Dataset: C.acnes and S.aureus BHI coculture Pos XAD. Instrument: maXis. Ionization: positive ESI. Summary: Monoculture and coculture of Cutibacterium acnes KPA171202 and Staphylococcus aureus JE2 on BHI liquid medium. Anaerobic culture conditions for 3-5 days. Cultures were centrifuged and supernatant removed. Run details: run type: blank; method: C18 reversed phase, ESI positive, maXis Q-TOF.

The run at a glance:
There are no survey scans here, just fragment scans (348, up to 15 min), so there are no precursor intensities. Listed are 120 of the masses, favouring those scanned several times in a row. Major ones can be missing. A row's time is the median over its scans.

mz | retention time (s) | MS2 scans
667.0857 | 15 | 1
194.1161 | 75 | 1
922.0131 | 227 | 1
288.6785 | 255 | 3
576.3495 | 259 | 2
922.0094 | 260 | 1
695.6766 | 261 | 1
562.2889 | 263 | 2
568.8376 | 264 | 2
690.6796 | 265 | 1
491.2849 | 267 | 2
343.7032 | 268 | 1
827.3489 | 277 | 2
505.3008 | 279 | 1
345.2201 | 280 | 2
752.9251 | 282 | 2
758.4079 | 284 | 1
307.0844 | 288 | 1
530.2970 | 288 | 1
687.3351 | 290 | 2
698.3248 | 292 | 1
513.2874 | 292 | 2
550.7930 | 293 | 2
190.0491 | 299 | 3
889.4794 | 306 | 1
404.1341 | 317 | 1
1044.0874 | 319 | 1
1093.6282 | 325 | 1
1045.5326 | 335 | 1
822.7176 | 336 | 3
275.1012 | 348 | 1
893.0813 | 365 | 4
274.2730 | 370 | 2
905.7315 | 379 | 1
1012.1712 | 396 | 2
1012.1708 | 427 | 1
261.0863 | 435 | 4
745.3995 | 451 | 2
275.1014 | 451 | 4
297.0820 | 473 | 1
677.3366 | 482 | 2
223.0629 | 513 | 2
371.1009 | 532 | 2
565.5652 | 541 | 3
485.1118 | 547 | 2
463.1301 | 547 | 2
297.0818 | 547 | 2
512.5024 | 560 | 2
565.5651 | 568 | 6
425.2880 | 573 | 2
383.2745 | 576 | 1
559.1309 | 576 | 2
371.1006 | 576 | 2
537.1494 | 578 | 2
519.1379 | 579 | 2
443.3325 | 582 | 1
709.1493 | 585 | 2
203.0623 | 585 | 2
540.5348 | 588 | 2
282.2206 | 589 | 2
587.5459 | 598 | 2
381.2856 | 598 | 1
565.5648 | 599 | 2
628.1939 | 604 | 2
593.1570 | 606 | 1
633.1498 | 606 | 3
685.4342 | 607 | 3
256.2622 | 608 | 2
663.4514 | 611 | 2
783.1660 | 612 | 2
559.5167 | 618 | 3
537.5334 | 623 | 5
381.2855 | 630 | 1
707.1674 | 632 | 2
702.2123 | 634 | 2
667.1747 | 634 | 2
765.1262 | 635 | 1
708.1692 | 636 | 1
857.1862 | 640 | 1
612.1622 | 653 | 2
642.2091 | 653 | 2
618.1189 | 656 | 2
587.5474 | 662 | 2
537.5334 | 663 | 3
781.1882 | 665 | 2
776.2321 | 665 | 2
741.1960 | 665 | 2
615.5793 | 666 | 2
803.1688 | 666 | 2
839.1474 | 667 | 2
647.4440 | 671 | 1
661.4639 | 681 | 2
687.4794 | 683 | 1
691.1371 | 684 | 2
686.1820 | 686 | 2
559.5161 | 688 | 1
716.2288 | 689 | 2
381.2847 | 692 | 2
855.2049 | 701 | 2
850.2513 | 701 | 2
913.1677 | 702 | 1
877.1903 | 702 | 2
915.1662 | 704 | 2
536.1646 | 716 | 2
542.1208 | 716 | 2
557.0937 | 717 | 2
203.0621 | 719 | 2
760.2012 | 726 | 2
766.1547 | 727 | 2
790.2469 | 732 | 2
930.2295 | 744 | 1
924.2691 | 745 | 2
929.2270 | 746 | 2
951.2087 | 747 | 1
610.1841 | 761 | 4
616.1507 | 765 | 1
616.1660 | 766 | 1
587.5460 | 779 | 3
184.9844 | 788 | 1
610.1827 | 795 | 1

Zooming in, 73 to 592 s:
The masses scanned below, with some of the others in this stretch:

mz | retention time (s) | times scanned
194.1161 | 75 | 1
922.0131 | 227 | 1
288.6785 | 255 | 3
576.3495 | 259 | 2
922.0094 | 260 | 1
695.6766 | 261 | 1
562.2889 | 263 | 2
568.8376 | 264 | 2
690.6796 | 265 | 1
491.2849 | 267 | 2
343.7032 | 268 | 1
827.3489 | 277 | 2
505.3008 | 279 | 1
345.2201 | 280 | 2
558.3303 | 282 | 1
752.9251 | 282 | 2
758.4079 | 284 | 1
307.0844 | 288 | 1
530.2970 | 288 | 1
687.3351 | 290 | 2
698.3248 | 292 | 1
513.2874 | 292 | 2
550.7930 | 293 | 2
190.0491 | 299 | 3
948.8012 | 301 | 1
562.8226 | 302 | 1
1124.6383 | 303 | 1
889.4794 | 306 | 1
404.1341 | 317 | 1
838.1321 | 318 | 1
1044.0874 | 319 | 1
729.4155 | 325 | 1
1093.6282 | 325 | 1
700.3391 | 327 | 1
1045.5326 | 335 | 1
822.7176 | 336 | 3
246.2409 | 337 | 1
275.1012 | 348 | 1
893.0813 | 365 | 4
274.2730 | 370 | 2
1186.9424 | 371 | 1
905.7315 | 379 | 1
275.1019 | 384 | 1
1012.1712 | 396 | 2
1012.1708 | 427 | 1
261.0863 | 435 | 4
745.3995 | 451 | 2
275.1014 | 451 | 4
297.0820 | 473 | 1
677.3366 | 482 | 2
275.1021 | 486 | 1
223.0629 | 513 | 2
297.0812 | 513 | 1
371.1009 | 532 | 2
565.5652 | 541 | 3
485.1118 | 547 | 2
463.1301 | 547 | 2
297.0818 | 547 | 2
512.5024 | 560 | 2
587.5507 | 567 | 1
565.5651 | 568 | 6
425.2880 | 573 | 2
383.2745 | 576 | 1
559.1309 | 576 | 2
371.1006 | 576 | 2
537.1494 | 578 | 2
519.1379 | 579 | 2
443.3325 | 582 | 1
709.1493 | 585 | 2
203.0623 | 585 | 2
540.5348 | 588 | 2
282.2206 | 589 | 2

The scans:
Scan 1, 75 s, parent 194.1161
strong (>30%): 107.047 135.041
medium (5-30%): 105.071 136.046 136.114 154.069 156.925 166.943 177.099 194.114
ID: Best ion formula, uncertain: C11H16NO2+. A better scan would help confirm this. Much of the strong signal is not assigned to this ion.

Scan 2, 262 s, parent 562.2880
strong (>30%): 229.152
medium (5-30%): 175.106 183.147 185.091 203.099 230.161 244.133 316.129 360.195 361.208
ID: Ion C24H44N5O8S+, likely [M+H]+ of C24H43N5O8S; structure open. A better scan would help confirm this.

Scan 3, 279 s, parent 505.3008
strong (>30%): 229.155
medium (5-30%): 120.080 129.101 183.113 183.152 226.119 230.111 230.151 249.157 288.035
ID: Tentatively CCC(C)C(NC(=O)C1CCCN1C(=O)C(NC(=O)C(N)Cc1ccc(O)cc1)C(C)CC)C(=O)O or a related isomer (C26H40N4O6, [M+H]+). A better scan would help confirm this.
Structure candidates for C26H40N4O6 [M+H]+, most likely first: CCC(C)C(NC(=O)C1CCCN1C(=O)C(NC(=O)C(N)Cc1ccc(O)cc1)C(C)CC)C(=O)O 34% | CCC(C)C(NC(=O)C1CCCN1C(=O)C(CC(C)C)NC(=O)C(N)Cc1ccc(O)cc1)C(=O)O (in silico) 3% | something else 63%

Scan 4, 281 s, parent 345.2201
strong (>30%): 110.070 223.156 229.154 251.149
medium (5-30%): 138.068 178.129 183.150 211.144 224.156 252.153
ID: Probably not a sample metabolite as such: magnesium adduct ion, MgC13H34N2O5Na+.

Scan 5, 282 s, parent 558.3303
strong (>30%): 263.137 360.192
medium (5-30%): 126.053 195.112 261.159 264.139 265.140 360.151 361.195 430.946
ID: Tentatively CC(C)C(N)C(=O)NC(C(=O)N1CCCC1C(=O)N1CCCC1C(=O)NC(Cc1ccccc1)C(=O)O)C(C)C or a related isomer (C29H43N5O6, [M+H]+). Class: Polypeptides.

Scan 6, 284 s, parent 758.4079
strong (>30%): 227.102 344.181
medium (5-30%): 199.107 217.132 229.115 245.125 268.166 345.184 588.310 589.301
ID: Ion C37H56N7O10+, likely [M+H]+ of C37H55N7O10; structure open. Class: Carboxylic acids and derivatives.
Structure candidates for C37H55N7O10 [M+H]+, most likely first: CC(NC(=O)C(N)C(C)C)C(=O)N1CCCC1C(=O)NC(Cc1ccccc1)C(=O)N1CCCC1C(=O)NC(CCC(=O)O)C(=O)NC(C(=O)O)C(C)C (in silico) 22% | something else 78%

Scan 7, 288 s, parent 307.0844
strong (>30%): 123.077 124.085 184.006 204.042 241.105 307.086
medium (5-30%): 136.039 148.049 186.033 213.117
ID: Likely Cc1cc(C)nc(NS(=O)(=O)c2ccc(NC=O)cc2)n1 (C13H14N4O3S, [M+H]+). Class: Benzene and substituted derivatives.
Structure candidates for C13H14N4O3S [M+H]+, most likely first: Cc1cc(C)nc(NS(=O)(=O)c2ccc(NC=O)cc2)n1 71% | something else 29%

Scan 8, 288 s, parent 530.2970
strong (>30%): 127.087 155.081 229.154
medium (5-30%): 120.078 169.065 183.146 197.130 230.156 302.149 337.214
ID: Ion C27H40N5O6+, likely [M+H]+ of C27H39N5O6; structure open. A better scan would help confirm this.
Structure candidates for C27H39N5O6 [M+H]+, most likely first: CCC(C)C(NC(=O)C1CCCN1C(=O)C(Cc1ccccc1)NC(=O)C1CCCN1C(=O)CN)C(=O)O 40% | CC(C)CC(NC(=O)C1CCCN1C(=O)C(Cc1ccccc1)NC(=O)C1CCCN1C(=O)CN)C(=O)O 17% | something else 43%

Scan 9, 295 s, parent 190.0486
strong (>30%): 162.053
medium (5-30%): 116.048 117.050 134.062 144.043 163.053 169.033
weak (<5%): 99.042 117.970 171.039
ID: Losses from the precursor: CO to 162.053, CH2O2 to 144.043, C2H2O3 to 116.048.

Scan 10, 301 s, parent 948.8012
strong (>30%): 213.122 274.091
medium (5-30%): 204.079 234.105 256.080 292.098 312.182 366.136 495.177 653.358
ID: Best ion formula, uncertain: C61H106NO6+. Much of the strong signal is not assigned to this ion.

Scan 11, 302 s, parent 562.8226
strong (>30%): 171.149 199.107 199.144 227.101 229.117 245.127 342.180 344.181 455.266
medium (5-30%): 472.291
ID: Not annotated.

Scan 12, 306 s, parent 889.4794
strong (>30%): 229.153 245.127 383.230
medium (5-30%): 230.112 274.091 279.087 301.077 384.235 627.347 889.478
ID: Best ion formula, uncertain: C46H65N8O10+. Class: Carboxylic acids and derivatives.
Structure candidates for C46H64N8O10 [M+H]+, most likely first: CCC(C)C(NC(=O)C1CCCN1C(=O)CNC(=O)C1CCCN1C(=O)C(Cc1ccccc1)NC(=O)C1CCCN1C(=O)C(Cc1ccc(O)cc1)NC(=O)C(N)C(C)C)C(=O)O 8% | Nostophycin, CCC(C)C1NC(=O)C(Cc2ccccc2)NC(=O)C2CCCN2C(=O)CNC(=O)C(CCC(N)=O)NC(=O)C(O)C(CC(O)CCCc2ccccc2)NC(=O)C2CCCN2C1=O 4% | something else 88%

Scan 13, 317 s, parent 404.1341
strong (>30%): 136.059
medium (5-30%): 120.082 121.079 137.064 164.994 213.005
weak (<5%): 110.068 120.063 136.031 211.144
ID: Best ion formula, uncertain: C14H23N5O7P+. A better scan would help confirm this.
Structure candidates for C14H22N5O7P [M+H]+, most likely first: B-Factor, CCCCOP(=O)(O)OC1C(CO)OC(n2cnc3c(N)ncnc32)C1O 14% | something else 86%

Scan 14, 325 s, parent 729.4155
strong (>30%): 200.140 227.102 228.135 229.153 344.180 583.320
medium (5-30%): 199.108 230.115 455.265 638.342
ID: Unknown.

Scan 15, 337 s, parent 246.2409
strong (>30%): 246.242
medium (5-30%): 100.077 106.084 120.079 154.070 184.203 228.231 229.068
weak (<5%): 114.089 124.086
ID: Losses from the precursor: H2O to 228.231. Ion formula C14H32NO2+; adduct and structure open. A better scan would help confirm this.

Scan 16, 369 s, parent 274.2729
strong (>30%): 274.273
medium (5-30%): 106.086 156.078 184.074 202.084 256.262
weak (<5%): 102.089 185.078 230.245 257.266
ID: Losses from the precursor: H2O to 256.262. Small ions: 106.086 C4H12NO2+.

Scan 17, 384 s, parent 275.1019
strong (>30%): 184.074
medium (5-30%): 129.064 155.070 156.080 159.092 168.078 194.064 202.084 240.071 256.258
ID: Small ions: 156.080 C11H10N+, 155.070 C8H11O3+.

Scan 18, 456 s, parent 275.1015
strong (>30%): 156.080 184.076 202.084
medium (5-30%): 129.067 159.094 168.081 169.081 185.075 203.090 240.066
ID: Candidate ion formulas, none certain: C14H15N2O4+ 0.97. If right, neutral C14H14N2O4, [M+H]+. Under C14H15N2O4+: assigned ions: 202.084 C12H12NO2+, 184.076 C12H10NO+.

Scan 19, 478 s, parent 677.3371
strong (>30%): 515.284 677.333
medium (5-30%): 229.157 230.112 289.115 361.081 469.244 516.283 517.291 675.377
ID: Losses from the precursor: C6H10O5 to 515.284. Ion C30H54NaO15+, likely [M+Na]+ of C30H54O15; structure open. A better scan would help confirm this.

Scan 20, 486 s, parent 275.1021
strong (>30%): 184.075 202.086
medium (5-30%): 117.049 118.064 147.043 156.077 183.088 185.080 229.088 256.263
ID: Candidate ion formulas, none certain: C14H15N2O4+ 0.86. If right, neutral C14H14N2O4, [M+H]+.

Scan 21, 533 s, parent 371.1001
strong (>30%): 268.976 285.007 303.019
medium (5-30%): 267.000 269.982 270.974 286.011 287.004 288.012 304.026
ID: Reads as siloxane background ion.

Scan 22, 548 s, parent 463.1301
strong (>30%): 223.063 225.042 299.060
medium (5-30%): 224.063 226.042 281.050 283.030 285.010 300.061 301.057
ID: Unknown.

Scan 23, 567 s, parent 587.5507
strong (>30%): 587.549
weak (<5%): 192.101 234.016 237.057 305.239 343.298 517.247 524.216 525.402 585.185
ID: Ion formula C36H72N2NaO2+; adduct and structure open. This ion alone may not settle the call.

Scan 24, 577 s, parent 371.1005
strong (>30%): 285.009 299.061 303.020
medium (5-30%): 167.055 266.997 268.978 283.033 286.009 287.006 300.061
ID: Reads as siloxane background ion.

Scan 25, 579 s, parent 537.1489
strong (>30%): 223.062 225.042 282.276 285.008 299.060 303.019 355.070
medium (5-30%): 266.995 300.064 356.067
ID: Reads as siloxane background ion.

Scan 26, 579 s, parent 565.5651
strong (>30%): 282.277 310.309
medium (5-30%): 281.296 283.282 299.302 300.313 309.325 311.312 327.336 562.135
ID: Likely N-[2-(hexadecanoylamino)ethyl]octadecanamide, CCCCCCCCCCCCCCCCCC(=O)NCCNC(=O)CCCCCCCCCCCCCCC or a close isomer (C36H72N2O2, [M+H]+). Class: Fatty Acyls. A better scan would help confirm this.

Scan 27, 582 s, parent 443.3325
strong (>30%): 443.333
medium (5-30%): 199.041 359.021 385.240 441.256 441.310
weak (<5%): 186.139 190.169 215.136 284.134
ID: Best ion formula, uncertain: C23H48NaO6+. This ion alone may not settle the call.

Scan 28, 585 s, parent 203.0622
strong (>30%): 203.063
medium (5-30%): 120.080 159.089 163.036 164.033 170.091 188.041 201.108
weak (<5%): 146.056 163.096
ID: Best ion formula, uncertain: C11H11N2S+. The call may need more than this one scan.

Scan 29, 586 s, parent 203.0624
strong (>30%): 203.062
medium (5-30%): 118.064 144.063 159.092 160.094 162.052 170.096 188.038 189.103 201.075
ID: Ion formula C11H11N2S+; adduct and structure open. A better scan would help confirm this.

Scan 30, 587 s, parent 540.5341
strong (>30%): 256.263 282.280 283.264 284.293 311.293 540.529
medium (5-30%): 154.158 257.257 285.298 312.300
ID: Best ion formula, uncertain: C34H70NO3+. A better scan would help confirm this.

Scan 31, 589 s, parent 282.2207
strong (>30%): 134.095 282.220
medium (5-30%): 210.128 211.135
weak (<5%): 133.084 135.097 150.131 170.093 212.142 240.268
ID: Ion C20H28N+, likely [M+H]+ of C20H27N; structure open. A better scan would help confirm this.
Structure candidates for C20H27N [M+H]+, most likely first: N-phenyl-4-(2,4,4-trimethylpentan-2-yl)aniline, CC(C)(C)CC(C)(C)c1ccc(Nc2ccccc2)cc1 29% | DBDPA, CC(C)(C)c1ccc(Nc2ccc(C(C)(C)C)cc2)cc1 3% | something else 68%

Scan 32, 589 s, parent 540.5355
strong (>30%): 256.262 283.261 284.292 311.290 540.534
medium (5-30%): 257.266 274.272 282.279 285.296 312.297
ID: Best ion formula, uncertain: C34H70NO3+. A better scan would help confirm this.

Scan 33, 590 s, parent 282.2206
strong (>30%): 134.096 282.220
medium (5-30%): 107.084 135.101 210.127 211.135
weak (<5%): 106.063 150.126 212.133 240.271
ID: Ion C20H28N+, likely [M+H]+ of C20H27N; structure open. A better scan would help confirm this.
Structure candidates for C20H27N [M+H]+, most likely first: DBDPA, CC(C)(C)c1ccc(Nc2ccc(C(C)(C)C)cc2)cc1 26% | something else 74%

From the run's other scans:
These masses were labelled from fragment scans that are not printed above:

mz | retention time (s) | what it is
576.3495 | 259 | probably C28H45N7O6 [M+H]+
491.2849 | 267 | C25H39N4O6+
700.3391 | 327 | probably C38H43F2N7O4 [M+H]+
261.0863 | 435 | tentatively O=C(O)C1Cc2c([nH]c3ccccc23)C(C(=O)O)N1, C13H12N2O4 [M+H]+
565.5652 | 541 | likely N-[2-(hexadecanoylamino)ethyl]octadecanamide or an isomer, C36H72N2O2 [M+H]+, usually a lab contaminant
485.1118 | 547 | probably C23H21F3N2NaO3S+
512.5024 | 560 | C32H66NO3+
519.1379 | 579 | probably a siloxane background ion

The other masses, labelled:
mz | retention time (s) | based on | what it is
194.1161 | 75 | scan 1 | tentatively C11H16NO2+ (the spectrum may be mixed)
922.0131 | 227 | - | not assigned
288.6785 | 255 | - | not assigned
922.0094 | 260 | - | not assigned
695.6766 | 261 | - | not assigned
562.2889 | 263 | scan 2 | probably C24H43N5O8S [M+H]+
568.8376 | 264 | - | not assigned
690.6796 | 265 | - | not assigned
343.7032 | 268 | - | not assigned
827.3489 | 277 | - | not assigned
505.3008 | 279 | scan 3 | tentatively CCC(C)C(NC(=O)C1CCCN1C(=O)C(NC(=O)C(N)Cc1ccc(O)cc1)C(C)CC)C(=O)O or an isomer, C26H40N4O6 [M+H]+
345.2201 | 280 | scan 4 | probably a magnesium adduct ion
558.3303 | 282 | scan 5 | tentatively CC(C)C(N)C(=O)NC(C(=O)N1CCCC1C(=O)N1CCCC1C(=O)NC(Cc1ccccc1)C(=O)O)C(C)C or an isomer, C29H43N5O6 [M+H]+
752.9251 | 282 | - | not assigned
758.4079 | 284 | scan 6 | probably C37H55N7O10 [M+H]+
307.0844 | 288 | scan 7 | likely Cc1cc(C)nc(NS(=O)(=O)c2ccc(NC=O)cc2)n1, C13H14N4O3S [M+H]+
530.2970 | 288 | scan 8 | probably C27H39N5O6 [M+H]+
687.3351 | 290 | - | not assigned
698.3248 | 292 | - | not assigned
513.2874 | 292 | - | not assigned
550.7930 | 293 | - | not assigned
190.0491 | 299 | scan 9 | not assigned
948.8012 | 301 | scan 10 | tentatively C61H106NO6+ (the spectrum may be mixed)
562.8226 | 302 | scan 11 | not assigned
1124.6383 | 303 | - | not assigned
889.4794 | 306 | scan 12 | tentatively C46H65N8O10+
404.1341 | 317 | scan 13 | tentatively C14H23N5O7P+
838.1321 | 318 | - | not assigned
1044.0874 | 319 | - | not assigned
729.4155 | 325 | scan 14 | not assigned
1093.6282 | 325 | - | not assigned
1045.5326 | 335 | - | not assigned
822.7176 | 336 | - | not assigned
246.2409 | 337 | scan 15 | probably C14H32NO2+
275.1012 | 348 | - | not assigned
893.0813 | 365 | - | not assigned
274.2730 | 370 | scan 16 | not assigned
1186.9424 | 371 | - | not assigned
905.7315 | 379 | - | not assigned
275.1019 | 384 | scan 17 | not assigned
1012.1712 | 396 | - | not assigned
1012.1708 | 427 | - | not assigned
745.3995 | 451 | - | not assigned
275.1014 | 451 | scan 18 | not assigned
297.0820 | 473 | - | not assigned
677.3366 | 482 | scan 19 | probably C30H54O15 [M+Na]+
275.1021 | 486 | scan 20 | not assigned
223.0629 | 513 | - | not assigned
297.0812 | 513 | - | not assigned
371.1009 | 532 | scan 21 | probably a siloxane background ion
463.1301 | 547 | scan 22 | not assigned
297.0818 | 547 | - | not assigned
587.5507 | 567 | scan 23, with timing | probably [M+Na]+ of the molecule that gives 565.5651 (likely N-[2-(hexadecanoylamino)ethyl]octadecanamide or an isomer), usually a lab contaminant
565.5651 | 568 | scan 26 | likely N-[2-(hexadecanoylamino)ethyl]octadecanamide or an isomer, C36H72N2O2 [M+H]+, usually a lab contaminant
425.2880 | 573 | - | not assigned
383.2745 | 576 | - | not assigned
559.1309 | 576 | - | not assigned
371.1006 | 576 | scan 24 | probably a siloxane background ion
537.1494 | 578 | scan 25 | probably a siloxane background ion
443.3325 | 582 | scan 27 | tentatively C23H48NaO6+
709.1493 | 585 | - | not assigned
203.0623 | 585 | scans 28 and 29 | tentatively C11H11N2S+
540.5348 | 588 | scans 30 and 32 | tentatively C34H70NO3+
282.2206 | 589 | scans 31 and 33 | probably C20H27N [M+H]+

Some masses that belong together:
- At 568 s, 2 masses probably come from one molecule, likely N-[2-(hexadecanoylamino)ethyl]octadecanamide or an isomer (C36H72N2O2), usually a lab contaminant: 565.5651 [M+H]+ and 587.5507 [M+Na]+.